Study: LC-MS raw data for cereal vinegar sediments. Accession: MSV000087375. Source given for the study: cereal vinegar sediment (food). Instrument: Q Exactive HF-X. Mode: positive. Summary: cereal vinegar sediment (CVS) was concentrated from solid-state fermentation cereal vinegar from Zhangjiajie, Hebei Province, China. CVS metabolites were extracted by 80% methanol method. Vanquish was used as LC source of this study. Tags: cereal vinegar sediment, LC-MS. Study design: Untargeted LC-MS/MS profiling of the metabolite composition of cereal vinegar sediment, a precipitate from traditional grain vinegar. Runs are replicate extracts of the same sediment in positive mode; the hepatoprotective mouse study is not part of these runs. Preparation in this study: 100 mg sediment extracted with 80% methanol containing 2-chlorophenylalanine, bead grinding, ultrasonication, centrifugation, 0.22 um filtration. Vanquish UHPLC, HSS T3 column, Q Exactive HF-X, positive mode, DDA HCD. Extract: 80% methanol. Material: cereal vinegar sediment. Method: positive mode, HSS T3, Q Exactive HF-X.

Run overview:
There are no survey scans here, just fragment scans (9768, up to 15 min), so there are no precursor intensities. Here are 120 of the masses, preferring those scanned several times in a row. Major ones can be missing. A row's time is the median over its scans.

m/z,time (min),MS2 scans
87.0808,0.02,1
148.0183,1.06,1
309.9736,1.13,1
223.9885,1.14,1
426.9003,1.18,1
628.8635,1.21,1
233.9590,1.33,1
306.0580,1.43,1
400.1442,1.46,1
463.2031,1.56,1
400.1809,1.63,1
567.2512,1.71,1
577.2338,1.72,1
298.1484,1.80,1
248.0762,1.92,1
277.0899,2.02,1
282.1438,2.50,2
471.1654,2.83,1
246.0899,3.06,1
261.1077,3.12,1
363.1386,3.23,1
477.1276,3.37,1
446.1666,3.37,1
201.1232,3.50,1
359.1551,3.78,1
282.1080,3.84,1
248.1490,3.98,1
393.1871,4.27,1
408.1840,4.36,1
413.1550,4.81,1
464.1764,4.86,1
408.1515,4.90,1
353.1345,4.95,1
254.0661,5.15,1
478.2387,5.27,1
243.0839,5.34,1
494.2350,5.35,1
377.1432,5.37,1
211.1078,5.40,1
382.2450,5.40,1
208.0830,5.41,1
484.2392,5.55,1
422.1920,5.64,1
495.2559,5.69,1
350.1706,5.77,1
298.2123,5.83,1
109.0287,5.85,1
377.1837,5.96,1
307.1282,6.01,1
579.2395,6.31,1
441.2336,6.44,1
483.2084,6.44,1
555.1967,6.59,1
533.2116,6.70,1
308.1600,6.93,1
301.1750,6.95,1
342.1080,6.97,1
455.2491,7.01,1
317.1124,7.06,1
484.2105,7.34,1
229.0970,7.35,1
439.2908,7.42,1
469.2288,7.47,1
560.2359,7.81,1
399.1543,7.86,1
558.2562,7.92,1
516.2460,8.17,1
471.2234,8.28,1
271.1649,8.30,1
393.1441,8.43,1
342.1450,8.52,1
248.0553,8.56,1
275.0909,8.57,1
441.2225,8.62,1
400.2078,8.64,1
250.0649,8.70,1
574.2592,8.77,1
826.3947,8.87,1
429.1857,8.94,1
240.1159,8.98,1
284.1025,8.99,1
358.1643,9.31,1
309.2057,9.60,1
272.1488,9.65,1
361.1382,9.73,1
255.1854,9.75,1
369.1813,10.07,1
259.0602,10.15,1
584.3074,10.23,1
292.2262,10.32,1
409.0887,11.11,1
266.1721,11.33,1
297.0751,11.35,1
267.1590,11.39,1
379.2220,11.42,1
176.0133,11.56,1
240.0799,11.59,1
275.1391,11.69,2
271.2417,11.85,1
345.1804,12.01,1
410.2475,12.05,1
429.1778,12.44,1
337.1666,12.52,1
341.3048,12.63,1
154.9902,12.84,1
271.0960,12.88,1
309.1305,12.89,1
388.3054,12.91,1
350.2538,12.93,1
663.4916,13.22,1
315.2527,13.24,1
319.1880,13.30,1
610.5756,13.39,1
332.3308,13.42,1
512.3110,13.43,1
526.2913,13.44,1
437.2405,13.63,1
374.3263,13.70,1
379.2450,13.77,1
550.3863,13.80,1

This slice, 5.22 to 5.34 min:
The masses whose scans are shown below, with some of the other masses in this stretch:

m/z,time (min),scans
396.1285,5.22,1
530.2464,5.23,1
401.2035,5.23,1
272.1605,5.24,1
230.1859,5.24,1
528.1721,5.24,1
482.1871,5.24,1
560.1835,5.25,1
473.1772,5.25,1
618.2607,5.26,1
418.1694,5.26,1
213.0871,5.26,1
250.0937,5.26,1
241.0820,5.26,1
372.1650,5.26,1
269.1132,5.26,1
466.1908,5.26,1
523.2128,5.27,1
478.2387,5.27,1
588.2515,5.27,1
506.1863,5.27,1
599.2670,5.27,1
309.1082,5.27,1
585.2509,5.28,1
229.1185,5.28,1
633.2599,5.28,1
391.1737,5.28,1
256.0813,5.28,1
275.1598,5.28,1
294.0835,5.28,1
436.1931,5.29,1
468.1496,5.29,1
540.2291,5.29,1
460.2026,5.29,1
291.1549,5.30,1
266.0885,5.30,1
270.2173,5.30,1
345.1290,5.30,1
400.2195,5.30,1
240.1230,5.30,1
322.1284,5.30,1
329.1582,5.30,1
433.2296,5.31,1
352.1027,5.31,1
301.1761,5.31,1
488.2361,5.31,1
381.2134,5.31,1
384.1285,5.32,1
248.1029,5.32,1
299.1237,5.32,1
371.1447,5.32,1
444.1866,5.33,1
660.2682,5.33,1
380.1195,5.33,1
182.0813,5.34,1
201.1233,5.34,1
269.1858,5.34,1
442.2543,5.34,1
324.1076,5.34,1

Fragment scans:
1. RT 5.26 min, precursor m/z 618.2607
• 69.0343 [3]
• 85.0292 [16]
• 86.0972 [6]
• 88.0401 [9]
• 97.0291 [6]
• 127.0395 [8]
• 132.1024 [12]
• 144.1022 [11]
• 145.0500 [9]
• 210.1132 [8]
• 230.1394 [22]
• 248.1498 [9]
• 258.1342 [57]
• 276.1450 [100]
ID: Ion formula C24H44NO17+; adduct and structure open. Confidence 0.99.
Peaks:
- 85.0292 = C4H5O2+
- 86.0972 = C5H12N+
- 88.0401 = C3H6NO2+
- 97.0291 = C5H5O2+
- 127.0395 = C6H7O3+
- 132.1024 = C6H14NO2+
- 144.1022 = C7H14NO2+
- 145.0500 = C6H9O4+
- 210.1132 = C11H16NO3+
- 230.1394 = C11H20NO4+
- 248.1498 = C11H22NO5+
- 258.1342 = C12H20NO5+
- 276.1450 = C12H22NO6+

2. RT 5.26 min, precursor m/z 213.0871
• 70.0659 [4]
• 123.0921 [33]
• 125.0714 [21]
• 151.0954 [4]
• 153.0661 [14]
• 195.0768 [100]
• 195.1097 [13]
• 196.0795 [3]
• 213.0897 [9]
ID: Ion formula C9H13N2O4+; adduct and structure open. Confidence 0.99.
Peaks:
- 70.0659 = C4H8N+ loss of C5H5NO4
- 123.0921 = C7H11N2+ loss of C2H2O4
- 125.0714 = C6H9N2O+ loss of C3H4O3
- 153.0661 = C7H9N2O2+ loss of C2H4O2
- 195.0768 = C9H11N2O3+ loss of H2O
- 213.0897 = precursor

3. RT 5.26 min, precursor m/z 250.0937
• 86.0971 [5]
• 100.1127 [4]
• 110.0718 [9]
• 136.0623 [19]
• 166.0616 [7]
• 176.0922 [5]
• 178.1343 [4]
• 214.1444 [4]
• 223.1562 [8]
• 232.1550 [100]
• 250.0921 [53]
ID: By mass alone: 136.0623 C5H6N5+, 110.0718 C5H8N3+. Possible markers: 136.0623 (protonated adenine).

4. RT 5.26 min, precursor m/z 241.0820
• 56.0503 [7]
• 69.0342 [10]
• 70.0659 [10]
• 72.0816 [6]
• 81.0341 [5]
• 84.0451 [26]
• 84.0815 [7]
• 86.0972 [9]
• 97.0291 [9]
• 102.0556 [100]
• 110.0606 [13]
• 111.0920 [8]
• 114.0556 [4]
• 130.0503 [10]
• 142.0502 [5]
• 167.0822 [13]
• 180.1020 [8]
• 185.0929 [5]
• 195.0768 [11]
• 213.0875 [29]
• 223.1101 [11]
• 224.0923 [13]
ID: Ion formula C10H13N2O5+; adduct and structure open. Confidence 0.97. Likely class: Carboxylic acids and derivatives.
Peaks:
- 56.0503 = C3H6N+ loss of C7H7NO5
- 69.0342 = C4H5O+ loss of C6H8N2O4
- 70.0659 = C4H8N+ loss of C6H5NO5
- 72.0816 = C4H10N+ loss of C6H3NO5
- 81.0341 = C5H5O+ loss of C5H8N2O4
- 84.0451 = C4H6NO+ loss of C6H7NO4
- 84.0815 = C5H10N+ loss of C5H3NO5
- 97.0291 = C5H5O2+ loss of C5H8N2O3
- 102.0556 = C4H8NO2+ loss of C6H5NO3
- 110.0606 = C6H8NO+ loss of C4H5NO4
- 111.0920 = C6H11N2+ loss of C4H2O5
- 114.0556 = C5H8NO2+ loss of C5H5NO3
- 130.0503 = C5H8NO3+ loss of C5H5NO2
- 142.0502 = C6H8NO3+ loss of C4H5NO2
- 167.0822 = C8H11N2O2+ loss of C2H2O3
- 185.0929 = C8H13N2O3+ loss of C2O2
- 195.0768 = C9H11N2O3+ loss of CH2O2
- 213.0875 = C9H13N2O4+ loss of CO

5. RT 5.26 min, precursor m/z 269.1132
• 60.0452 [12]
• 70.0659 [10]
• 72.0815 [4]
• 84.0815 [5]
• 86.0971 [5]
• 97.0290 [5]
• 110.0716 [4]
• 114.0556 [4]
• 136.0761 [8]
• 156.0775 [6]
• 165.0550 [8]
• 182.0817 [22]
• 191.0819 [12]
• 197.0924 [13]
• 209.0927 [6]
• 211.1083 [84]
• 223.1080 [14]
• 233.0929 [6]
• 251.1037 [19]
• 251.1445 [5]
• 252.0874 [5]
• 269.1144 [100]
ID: Ion formula C12H17N2O5+; adduct and structure open. Confidence 1.00. Likely class: Carboxylic acids and derivatives.
Peaks:
- 60.0452 = C2H6NO+
- 70.0659 = C4H8N+ loss of C8H9NO5
- 72.0815 = C4H10N+ loss of C8H7NO5
- 84.0815 = C5H10N+ loss of C7H7NO5
- 86.0971 = C5H12N+ loss of C7H5NO5
- 97.0290 = C5H5O2+ loss of C7H12N2O3
- 114.0556 = C5H8NO2+ loss of C7H9NO3
- 136.0761 = C8H10NO+ loss of C4H7NO4
- 165.0550 = C9H9O3+ loss of C3H8N2O2
- 182.0817 = C9H12NO3+ loss of C3H5NO2
- 191.0819 = C10H11N2O2+ loss of C2H6O3
- 197.0924 = C9H13N2O3+ loss of C3H4O2
- 209.0927 = C10H13N2O3+ loss of C2H4O2
- 211.1083 = C10H15N2O3+ loss of C2H2O2
- 223.1080 = C11H15N2O3+ loss of CH2O2
- 233.0929 = C12H13N2O3+ loss of 2 H2O
- 251.1037 = C12H15N2O4+ loss of H2O
- 252.0874 = C12H14NO5+ loss of NH3
- 269.1144 = precursor

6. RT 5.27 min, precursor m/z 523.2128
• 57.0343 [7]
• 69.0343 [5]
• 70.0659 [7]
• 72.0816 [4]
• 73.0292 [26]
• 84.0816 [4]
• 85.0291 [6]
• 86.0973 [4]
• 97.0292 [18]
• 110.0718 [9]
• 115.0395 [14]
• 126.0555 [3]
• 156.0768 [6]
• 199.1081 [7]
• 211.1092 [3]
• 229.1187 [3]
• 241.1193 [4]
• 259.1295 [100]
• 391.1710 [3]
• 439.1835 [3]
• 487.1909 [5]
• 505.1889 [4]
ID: Ion formula probably C21H35N2O13+. Another ion of the same compound would help confirm this. Confidence 0.84.
Peaks:
- 57.0343 = C3H5O+
- 69.0343 = C4H5O+
- 70.0659 = C4H8N+
- 73.0292 = C3H5O2+
- 85.0291 = C4H5O2+
- 97.0292 = C5H5O2+
- 115.0395 = C5H7O3+
- 199.1081 = C9H15N2O3+
- 241.1193 = C11H17N2O4+
- 259.1295 = C11H19N2O5+

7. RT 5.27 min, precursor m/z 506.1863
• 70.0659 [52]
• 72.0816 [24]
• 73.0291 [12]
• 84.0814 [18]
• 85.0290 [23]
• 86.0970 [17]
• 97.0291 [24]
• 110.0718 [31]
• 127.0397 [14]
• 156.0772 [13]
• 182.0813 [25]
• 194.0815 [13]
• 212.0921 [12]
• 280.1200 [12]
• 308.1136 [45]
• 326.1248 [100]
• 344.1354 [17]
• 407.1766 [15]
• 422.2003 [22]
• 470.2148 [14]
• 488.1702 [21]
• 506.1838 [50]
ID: Ion formula probably C21H32NO13+. Confidence 0.89.
Peaks:
- 73.0291 = C3H5O2+
- 85.0290 = C4H5O2+
- 97.0291 = C5H5O2+
- 127.0397 = C6H7O3+
- 182.0813 = C9H12NO3+
- 194.0815 = C10H12NO3+
- 212.0921 = C10H14NO4+
- 280.1200 = C14H18NO5+
- 308.1136 = C15H18NO6+ loss of C6H14O7
- 326.1248 = C15H20NO7+ loss of C6H12O6
- 344.1354 = C15H22NO8+ loss of C6H10O5
- 506.1838 = precursor

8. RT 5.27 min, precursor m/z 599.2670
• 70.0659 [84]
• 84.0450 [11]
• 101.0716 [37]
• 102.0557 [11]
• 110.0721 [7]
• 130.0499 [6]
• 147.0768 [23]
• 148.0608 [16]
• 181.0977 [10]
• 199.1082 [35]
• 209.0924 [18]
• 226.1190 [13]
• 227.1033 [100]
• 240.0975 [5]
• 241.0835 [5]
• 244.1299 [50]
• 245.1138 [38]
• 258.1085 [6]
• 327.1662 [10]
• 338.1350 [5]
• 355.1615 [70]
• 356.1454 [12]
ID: Ion C25H39N6O11+, likely [M+H]+ of C25H38N6O11; structure open. Confidence 1.00.
Peaks:
- 70.0659 = C4H8N+
- 84.0450 = C4H6NO+
- 101.0716 = C4H9N2O+
- 102.0557 = C4H8NO2+
- 110.0721 = C5H8N3+
- 130.0499 = C5H8NO3+
- 147.0768 = C5H11N2O3+
- 148.0608 = C5H10NO4+
- 181.0977 = C9H13N2O2+
- 199.1082 = C9H15N2O3+
- 209.0924 = C10H13N2O3+
- 226.1190 = C10H16N3O3+
- 227.1033 = C10H15N2O4+
- 244.1299 = C10H18N3O4+
- 245.1138 = C10H17N2O5+
- 327.1662 = C13H27O9+
- 355.1615 = C14H27O10+
- 356.1454 = C13H20N6O6+•

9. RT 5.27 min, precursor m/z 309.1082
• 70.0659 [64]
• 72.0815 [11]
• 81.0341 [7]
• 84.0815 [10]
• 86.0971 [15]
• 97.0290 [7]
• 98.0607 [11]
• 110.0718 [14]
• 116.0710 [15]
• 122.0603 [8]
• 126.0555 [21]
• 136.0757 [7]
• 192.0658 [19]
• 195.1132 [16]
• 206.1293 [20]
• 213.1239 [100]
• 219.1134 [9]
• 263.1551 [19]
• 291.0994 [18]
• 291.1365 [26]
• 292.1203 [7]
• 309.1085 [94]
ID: Ion formula probably C14H17N2O6+. Confidence 0.62.
Peaks:
- 70.0659 = C4H8N+
- 72.0815 = C4H10N+
- 81.0341 = C5H5O+
- 84.0815 = C5H10N+
- 86.0971 = C5H12N+
- 97.0290 = C5H5O2+
- 98.0607 = C5H8NO+
- 116.0710 = C5H10NO2+ loss of C9H7NO4
- 122.0603 = C7H8NO+ loss of C7H9NO5
- 126.0555 = C6H8NO2+ loss of C8H9NO4
- 136.0757 = C8H10NO+ loss of C6H7NO5
- 192.0658 = C10H10NO3+ loss of C4H7NO3
- 195.1132 = C10H15N2O2+ loss of C4H2O4
- 219.1134 = C12H15N2O2+ loss of C2H2O4
- 291.0994 = C14H15N2O5+ loss of H2O
- 309.1085 = precursor

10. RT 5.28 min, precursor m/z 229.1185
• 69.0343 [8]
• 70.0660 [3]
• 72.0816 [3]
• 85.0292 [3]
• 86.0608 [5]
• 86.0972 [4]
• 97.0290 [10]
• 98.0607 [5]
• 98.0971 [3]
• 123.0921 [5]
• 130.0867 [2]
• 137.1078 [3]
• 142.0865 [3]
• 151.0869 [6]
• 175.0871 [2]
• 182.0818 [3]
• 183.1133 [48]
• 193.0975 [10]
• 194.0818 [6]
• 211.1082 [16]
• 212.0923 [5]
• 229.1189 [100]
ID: Ion formula C10H17N2O4+; adduct and structure open. Confidence 0.98.
Peaks:
- 69.0343 = C4H5O+ loss of C6H12N2O3
- 70.0660 = C4H8N+ loss of C6H9NO4
- 72.0816 = C4H10N+ loss of C6H7NO4
- 85.0292 = C4H5O2+ loss of C6H12N2O2
- 86.0608 = C4H8NO+ loss of C6H9NO3
- 86.0972 = C5H12N+ loss of C5H5NO4
- 97.0290 = C5H5O2+ loss of C5H12N2O2
- 98.0607 = C5H8NO+ loss of C5H9NO3
- 98.0971 = C6H12N+ loss of C4H5NO4
- 123.0921 = C7H11N2+ loss of C3H6O4
- 130.0867 = C6H12NO2+ loss of C4H5NO2
- 137.1078 = C8H13N2+ loss of C2H4O4
- 142.0865 = C7H12NO2+ loss of C3H5NO2
- 151.0869 = C8H11N2O+ loss of C2H6O3
- 175.0871 = C10H11N2O+ loss of 3 H2O
- 182.0818 = C9H12NO3+ loss of CH5NO
- 183.1133 = C9H15N2O2+ loss of CH2O2
- 193.0975 = C10H13N2O2+ loss of 2 H2O
- 194.0818 = C10H12NO3+ loss of H2O + NH3
- 211.1082 = C10H15N2O3+ loss of H2O
- 212.0923 = C10H14NO4+ loss of NH3
- 229.1189 = precursor

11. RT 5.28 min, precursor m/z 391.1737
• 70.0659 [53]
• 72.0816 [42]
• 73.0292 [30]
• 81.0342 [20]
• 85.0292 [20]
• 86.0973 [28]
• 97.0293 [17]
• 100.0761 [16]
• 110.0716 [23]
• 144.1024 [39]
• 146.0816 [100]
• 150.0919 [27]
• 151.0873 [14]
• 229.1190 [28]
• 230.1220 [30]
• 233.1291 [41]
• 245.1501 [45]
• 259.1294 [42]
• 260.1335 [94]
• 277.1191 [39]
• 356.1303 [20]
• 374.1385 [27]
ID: By mass alone: 151.0873 C8H11N2O+, 150.0919 C9H12NO+, 146.0816 C6H12NO3+, 144.1024 C7H14NO2+, 110.0716 C5H8N3+, 100.0761 C5H10NO+, 97.0293 C5H5O2+, 86.0973 C5H12N+, 85.0292 C4H5O2+, 81.0342 C5H5O+, 73.0292 C3H5O2+, 70.0659 C4H8N+. Possible markers: 110.0716 (histidine immonium), 86.0973 (leucine or isoleucine immonium), 70.0659 (proline immonium).

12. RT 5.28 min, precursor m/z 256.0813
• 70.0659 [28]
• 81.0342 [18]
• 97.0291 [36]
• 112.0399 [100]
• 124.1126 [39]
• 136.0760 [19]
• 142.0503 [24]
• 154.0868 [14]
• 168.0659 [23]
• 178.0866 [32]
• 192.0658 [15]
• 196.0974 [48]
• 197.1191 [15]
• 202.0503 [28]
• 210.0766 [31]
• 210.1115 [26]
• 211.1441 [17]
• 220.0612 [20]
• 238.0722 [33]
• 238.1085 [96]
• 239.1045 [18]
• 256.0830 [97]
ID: Ion formula C11H14NO6+; adduct and structure open. Confidence 0.99.
Peaks:
- 70.0659 = C4H8N+ loss of C7H6O6
- 81.0342 = C5H5O+ loss of C6H9NO5
- 97.0291 = C5H5O2+ loss of C6H9NO4
- 112.0399 = C5H6NO2+ loss of C6H8O4
- 124.1126 = C8H14N+ loss of C3O6
- 136.0760 = C8H10NO+ loss of C3H4O5
- 142.0503 = C6H8NO3+ loss of C5H6O3
- 154.0868 = C8H12NO2+ loss of C3H2O4
- 168.0659 = C8H10NO3+ loss of C3H4O3
- 178.0866 = C10H12NO2+ loss of CH2O4
- 192.0658 = C10H10NO3+ loss of CH2O2 + H2O
- 202.0503 = C11H8NO3+ loss of 3 H2O
- 210.0766 = C10H12NO4+ loss of CH2O2
- 220.0612 = C11H10NO4+ loss of 2 H2O
- 238.0722 = C11H12NO5+ loss of H2O
- 256.0830 = precursor

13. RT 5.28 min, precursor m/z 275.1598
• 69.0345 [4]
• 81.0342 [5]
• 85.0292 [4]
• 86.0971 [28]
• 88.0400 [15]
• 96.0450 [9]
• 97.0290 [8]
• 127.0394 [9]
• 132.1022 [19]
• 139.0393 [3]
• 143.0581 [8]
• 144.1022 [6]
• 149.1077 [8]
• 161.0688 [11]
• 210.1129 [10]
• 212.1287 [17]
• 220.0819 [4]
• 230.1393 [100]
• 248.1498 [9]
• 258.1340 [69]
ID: Ion formula C12H23N2O5+; adduct and structure open. Another ion of the same compound would help confirm this. Confidence 0.96.
Peaks:
- 81.0342 = C5H5O+ loss of C7H18N2O4
- 86.0971 = C5H12N+ loss of C7H11NO5
- 88.0400 = C3H6NO2+ loss of C9H17NO3
- 96.0450 = C5H6NO+ loss of C7H17NO4
- 97.0290 = C5H5O2+ loss of C7H18N2O3
- 127.0394 = C6H7O3+ loss of C6H16N2O2
- 132.1022 = C6H14NO2+ loss of C6H9NO3
- 144.1022 = C7H14NO2+ loss of C5H9NO3
- 149.1077 = C9H13N2+
- 210.1129 = C11H16NO3+
- 212.1287 = C11H18NO3+ loss of CH5NO2
- 230.1393 = C11H20NO4+ loss of CH3NO
- 248.1498 = C11H22NO5+ loss of HCN
- 258.1340 = C12H20NO5+ loss of NH3

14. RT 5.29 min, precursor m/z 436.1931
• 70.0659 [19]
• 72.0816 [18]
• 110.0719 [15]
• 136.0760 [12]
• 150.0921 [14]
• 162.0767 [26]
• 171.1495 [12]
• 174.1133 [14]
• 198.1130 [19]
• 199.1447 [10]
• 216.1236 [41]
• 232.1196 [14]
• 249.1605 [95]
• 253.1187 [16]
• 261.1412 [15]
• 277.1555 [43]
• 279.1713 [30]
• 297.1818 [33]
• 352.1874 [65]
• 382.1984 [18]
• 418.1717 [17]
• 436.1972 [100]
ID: By mass alone: 174.1133 C8H16NO3+, 171.1495 C9H19N2O+, 162.0767 C6H12NO4+, 150.0921 C9H12NO+, 136.0760 C8H10NO+, 110.0719 C5H8N3+, 72.0816 C4H10N+, 70.0659 C4H8N+. Possible markers: 110.0719 (histidine immonium), 70.0659 (proline immonium). Candidate ion formulas, none certain: C18H34N3O5S2+ 0.09.

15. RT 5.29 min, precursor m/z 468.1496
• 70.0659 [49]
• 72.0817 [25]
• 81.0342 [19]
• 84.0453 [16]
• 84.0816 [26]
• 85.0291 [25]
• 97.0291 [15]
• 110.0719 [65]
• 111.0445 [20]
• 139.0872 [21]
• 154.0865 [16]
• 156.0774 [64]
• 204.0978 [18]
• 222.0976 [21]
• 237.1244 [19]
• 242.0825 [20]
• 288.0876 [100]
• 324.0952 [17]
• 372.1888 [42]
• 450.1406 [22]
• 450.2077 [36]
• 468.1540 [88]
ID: Ion formula probably C21H26NO11+. Confidence 0.78.
Peaks:
- 70.0659 = C4H8N+
- 72.0817 = C4H10N+
- 81.0342 = C5H5O+
- 84.0453 = C4H6NO+
- 84.0816 = C5H10N+
- 85.0291 = C4H5O2+
- 97.0291 = C5H5O2+
- 111.0445 = C6H7O2+
- 154.0865 = C8H12NO2+
- 222.0976 = C8H16NO6+
- 242.0825 = C14H12NO3+
- 288.0876 = C15H14NO5+ loss of C6H12O6
- 450.1406 = C21H24NO10+ loss of H2O
- 468.1540 = precursor

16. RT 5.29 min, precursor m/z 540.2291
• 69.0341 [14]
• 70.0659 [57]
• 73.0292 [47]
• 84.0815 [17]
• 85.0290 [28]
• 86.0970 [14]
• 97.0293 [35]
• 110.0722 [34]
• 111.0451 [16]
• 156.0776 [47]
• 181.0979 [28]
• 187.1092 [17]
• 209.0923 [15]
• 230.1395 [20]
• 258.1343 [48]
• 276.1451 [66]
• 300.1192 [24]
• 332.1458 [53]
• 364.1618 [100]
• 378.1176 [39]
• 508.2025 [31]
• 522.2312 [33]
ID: By mass alone: 156.0776 C6H10N3O2+, 110.0722 C5H8N3+, 97.0293 C5H5O2+, 86.0970 C5H12N+, 85.0290 C4H5O2+, 84.0815 C5H10N+, 73.0292 C3H5O2+, 70.0659 C4H8N+, 69.0341 C4H5O+. Possible markers: 110.0722 (histidine immonium), 84.0815 (lysine or pipecolate immonium), 70.0659 (proline immonium).

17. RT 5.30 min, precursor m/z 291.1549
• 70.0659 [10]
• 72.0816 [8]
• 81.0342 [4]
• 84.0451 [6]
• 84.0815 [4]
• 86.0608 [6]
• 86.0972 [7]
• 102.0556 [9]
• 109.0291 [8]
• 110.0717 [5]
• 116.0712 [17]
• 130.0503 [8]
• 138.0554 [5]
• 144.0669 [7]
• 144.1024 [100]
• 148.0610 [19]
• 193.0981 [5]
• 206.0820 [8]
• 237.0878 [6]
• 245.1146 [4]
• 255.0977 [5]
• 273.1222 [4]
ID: Ion formula probably C12H23N2O6+. Confidence 0.84.
Peaks:
- 70.0659 = C4H8N+
- 72.0816 = C4H10N+
- 81.0342 = C5H5O+
- 84.0451 = C4H6NO+
- 84.0815 = C5H10N+
- 86.0608 = C4H8NO+
- 86.0972 = C5H12N+
- 102.0556 = C4H8NO2+ loss of C8H15NO4
- 109.0291 = C6H5O2+
- 116.0712 = C5H10NO2+ loss of C7H13NO4
- 130.0503 = C5H8NO3+ loss of C7H15NO3
- 138.0554 = C7H8NO2+
- 144.0669 = C6H10NO3+ loss of C6H13NO3
- 144.1024 = C7H14NO2+ loss of C5H9NO4
- 148.0610 = C5H10NO4+ loss of C7H13NO2
- 193.0981 = C10H13N2O2+
- 206.0820 = C11H12NO3+
- 245.1146 = C10H17N2O5+ loss of C2H6O

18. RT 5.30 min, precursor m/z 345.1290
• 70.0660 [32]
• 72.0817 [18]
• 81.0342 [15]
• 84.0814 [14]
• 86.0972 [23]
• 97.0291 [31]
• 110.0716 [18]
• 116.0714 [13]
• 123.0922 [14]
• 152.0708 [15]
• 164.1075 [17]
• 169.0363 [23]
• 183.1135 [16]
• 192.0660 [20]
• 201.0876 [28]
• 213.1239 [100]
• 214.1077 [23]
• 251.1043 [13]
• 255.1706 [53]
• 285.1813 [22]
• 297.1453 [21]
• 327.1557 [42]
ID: Ion formula probably C14H21N2O8+. Confidence 0.54.
Peaks:
- 70.0660 = C4H8N+
- 72.0817 = C4H10N+
- 81.0342 = C5H5O+
- 84.0814 = C5H10N+
- 86.0972 = C5H12N+
- 97.0291 = C5H5O2+
- 116.0714 = C5H10NO2+
- 123.0922 = C7H11N2+
- 152.0708 = C8H10NO2+ loss of C6H11NO6
- 164.1075 = C10H14NO+ loss of C4H7NO7
- 183.1135 = C9H15N2O2+ loss of C5H6O6
- 192.0660 = C10H10NO3+ loss of C4H11NO5
- 201.0876 = C8H13N2O4+ loss of C6H8O4
- 213.1239 = C10H17N2O3+ loss of C4H4O5
- 214.1077 = C10H16NO4+ loss of C4H5NO4
- 251.1043 = C12H15N2O4+ loss of C2H6O4
Possible structures (probability):
- CCOc1ccc(NC2OC(CO)C(O)C(O)C2O)c([N+](=O)[O-])c1 as [M+H]+, p=7%
- Acetaminophen glucuronide, CC(=O)Nc1ccc(OC2OC(C(=O)O)C(O)C(O)C2O)cc1 as [M+NH4]+, p=4%
- something else, p=89%

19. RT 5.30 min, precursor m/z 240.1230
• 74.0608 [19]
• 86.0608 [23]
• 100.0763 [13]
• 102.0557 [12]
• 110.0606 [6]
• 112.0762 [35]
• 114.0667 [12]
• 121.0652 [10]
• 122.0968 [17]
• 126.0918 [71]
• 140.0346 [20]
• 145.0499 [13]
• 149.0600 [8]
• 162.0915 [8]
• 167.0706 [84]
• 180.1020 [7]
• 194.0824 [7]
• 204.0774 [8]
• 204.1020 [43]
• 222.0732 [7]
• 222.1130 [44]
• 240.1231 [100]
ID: Ion formula C12H18NO4+; adduct and structure open. Confidence 0.99.
Peaks:
- 74.0608 = C3H8NO+ loss of C9H10O3
- 86.0608 = C4H8NO+ loss of C8H10O3
- 100.0763 = C5H10NO+ loss of C7H8O3
- 102.0557 = C4H8NO2+ loss of C8H10O2
- 110.0606 = C6H8NO+ loss of C6H10O3
- 112.0762 = C6H10NO+ loss of C6H8O3
- 121.0652 = C8H9O+ loss of C4H9NO3
- 122.0968 = C8H12N+ loss of C4H6O4
- 126.0918 = C7H12NO+ loss of C5H6O3
- 140.0346 = C6H6NO3+ loss of C6H12O
- 145.0499 = C6H9O4+ loss of C6H9N
- 149.0600 = C9H9O2+ loss of C3H9NO2
- 162.0915 = C10H12NO+ loss of C2H6O3
- 167.0706 = C9H11O3+ loss of C3H7NO
- 180.1020 = C10H14NO2+ loss of C2H4O2
- 194.0824 = C10H12NO3+ loss of C2H6O
- 204.1020 = C12H14NO2+ loss of 2 H2O
- 222.1130 = C12H16NO3+ loss of H2O
- 240.1231 = precursor

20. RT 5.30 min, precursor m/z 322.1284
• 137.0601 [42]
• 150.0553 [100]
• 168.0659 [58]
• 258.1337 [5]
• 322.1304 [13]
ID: Ion formula probably C16H20NO6+. Confidence 0.80.
Peaks:
- 137.0601 = C8H9O2+ loss of C8H11NO4
- 150.0553 = C8H8NO2+ loss of C8H12O4
- 168.0659 = C8H10NO3+ loss of C8H10O3
- 322.1304 = precursor

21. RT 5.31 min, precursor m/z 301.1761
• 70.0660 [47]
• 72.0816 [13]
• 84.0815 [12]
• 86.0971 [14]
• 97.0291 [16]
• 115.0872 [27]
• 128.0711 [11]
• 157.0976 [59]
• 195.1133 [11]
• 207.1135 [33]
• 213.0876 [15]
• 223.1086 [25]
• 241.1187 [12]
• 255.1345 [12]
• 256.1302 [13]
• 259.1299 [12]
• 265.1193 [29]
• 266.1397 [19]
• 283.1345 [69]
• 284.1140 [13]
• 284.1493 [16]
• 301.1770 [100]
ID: Losses from the precursor: H2O + NH3 to 266.1397, C3H6 to 259.1299, C2H6O to 255.1345. By mass alone: 157.0976 C7H13N2O2+, 128.0711 C6H10NO2+, 115.0872 C5H11N2O+, 97.0291 C5H5O2+, 86.0971 C5H12N+, 84.0815 C5H10N+, 72.0816 C4H10N+, 70.0660 C4H8N+. Possible markers: 86.0971 (leucine or isoleucine immonium), 84.0815 (lysine or pipecolate immonium), 70.0660 (proline immonium).

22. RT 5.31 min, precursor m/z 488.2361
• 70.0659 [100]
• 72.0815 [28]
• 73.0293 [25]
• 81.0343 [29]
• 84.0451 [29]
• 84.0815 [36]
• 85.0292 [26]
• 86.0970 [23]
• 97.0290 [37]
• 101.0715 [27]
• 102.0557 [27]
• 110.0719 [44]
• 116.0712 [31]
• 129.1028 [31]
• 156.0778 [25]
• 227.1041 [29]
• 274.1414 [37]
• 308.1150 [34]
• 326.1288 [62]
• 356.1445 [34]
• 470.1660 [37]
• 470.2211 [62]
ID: By mass alone: 156.0778 C6H10N3O2+, 129.1028 C6H13N2O+, 116.0712 C5H10NO2+, 110.0719 C5H8N3+, 102.0557 C4H8NO2+, 101.0715 C4H9N2O+, 97.0290 C5H5O2+, 86.0970 C5H12N+, 85.0292 C4H5O2+, 84.0815 C5H10N+, 84.0451 C4H6NO+, 81.0343 C5H5O+, 72.0815 C4H10N+, 70.0659 C4H8N+. Possible markers: 110.0719 (histidine immonium), 86.0970 (leucine or isoleucine immonium), 84.0815 (lysine or pipecolate immonium).

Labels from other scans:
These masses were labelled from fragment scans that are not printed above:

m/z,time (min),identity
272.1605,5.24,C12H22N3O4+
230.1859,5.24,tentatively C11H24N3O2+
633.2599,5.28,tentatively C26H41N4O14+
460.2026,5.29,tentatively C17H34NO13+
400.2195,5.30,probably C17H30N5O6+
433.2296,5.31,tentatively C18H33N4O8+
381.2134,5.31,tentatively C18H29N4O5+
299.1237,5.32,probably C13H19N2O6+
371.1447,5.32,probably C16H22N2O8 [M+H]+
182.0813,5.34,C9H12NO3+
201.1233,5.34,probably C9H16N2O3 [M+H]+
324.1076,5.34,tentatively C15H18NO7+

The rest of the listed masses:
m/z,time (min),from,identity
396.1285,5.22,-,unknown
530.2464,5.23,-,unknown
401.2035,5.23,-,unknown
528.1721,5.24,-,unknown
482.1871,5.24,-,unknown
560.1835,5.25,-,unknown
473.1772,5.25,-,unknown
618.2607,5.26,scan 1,C24H44NO17+
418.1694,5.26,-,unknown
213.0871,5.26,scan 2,C9H13N2O4+
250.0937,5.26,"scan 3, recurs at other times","unknown (perhaps background, or a peak's tail)"
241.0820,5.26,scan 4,C10H13N2O5+
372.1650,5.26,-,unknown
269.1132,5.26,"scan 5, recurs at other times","C12H17N2O5+ (perhaps background, or a peak's tail)"
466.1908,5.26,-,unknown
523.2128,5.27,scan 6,tentatively C21H35N2O13+
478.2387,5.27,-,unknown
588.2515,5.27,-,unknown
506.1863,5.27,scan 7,tentatively C21H32NO13+
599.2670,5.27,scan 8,probably C25H38N6O11 [M+H]+
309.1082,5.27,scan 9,tentatively C14H17N2O6+
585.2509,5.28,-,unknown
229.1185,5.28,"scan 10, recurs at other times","C10H17N2O4+ (perhaps background, or a peak's tail)"
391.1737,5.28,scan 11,unknown
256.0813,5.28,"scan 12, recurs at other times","C11H14NO6+ (perhaps background, or a peak's tail)"
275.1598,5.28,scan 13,probably C12H23N2O5+
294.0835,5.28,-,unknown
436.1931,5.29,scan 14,unknown
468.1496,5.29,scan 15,tentatively C21H26NO11+
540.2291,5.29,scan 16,unknown
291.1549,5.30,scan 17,tentatively C12H23N2O6+
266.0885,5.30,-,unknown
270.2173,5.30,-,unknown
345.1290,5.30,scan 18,tentatively C14H21N2O8+
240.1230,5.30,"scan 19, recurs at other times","C12H18NO4+ (perhaps background, or a peak's tail)"
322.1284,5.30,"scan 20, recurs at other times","tentatively C16H20NO6+ (perhaps background, or a peak's tail)"
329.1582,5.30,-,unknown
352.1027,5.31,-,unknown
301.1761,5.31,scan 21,unknown
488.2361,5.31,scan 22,unknown
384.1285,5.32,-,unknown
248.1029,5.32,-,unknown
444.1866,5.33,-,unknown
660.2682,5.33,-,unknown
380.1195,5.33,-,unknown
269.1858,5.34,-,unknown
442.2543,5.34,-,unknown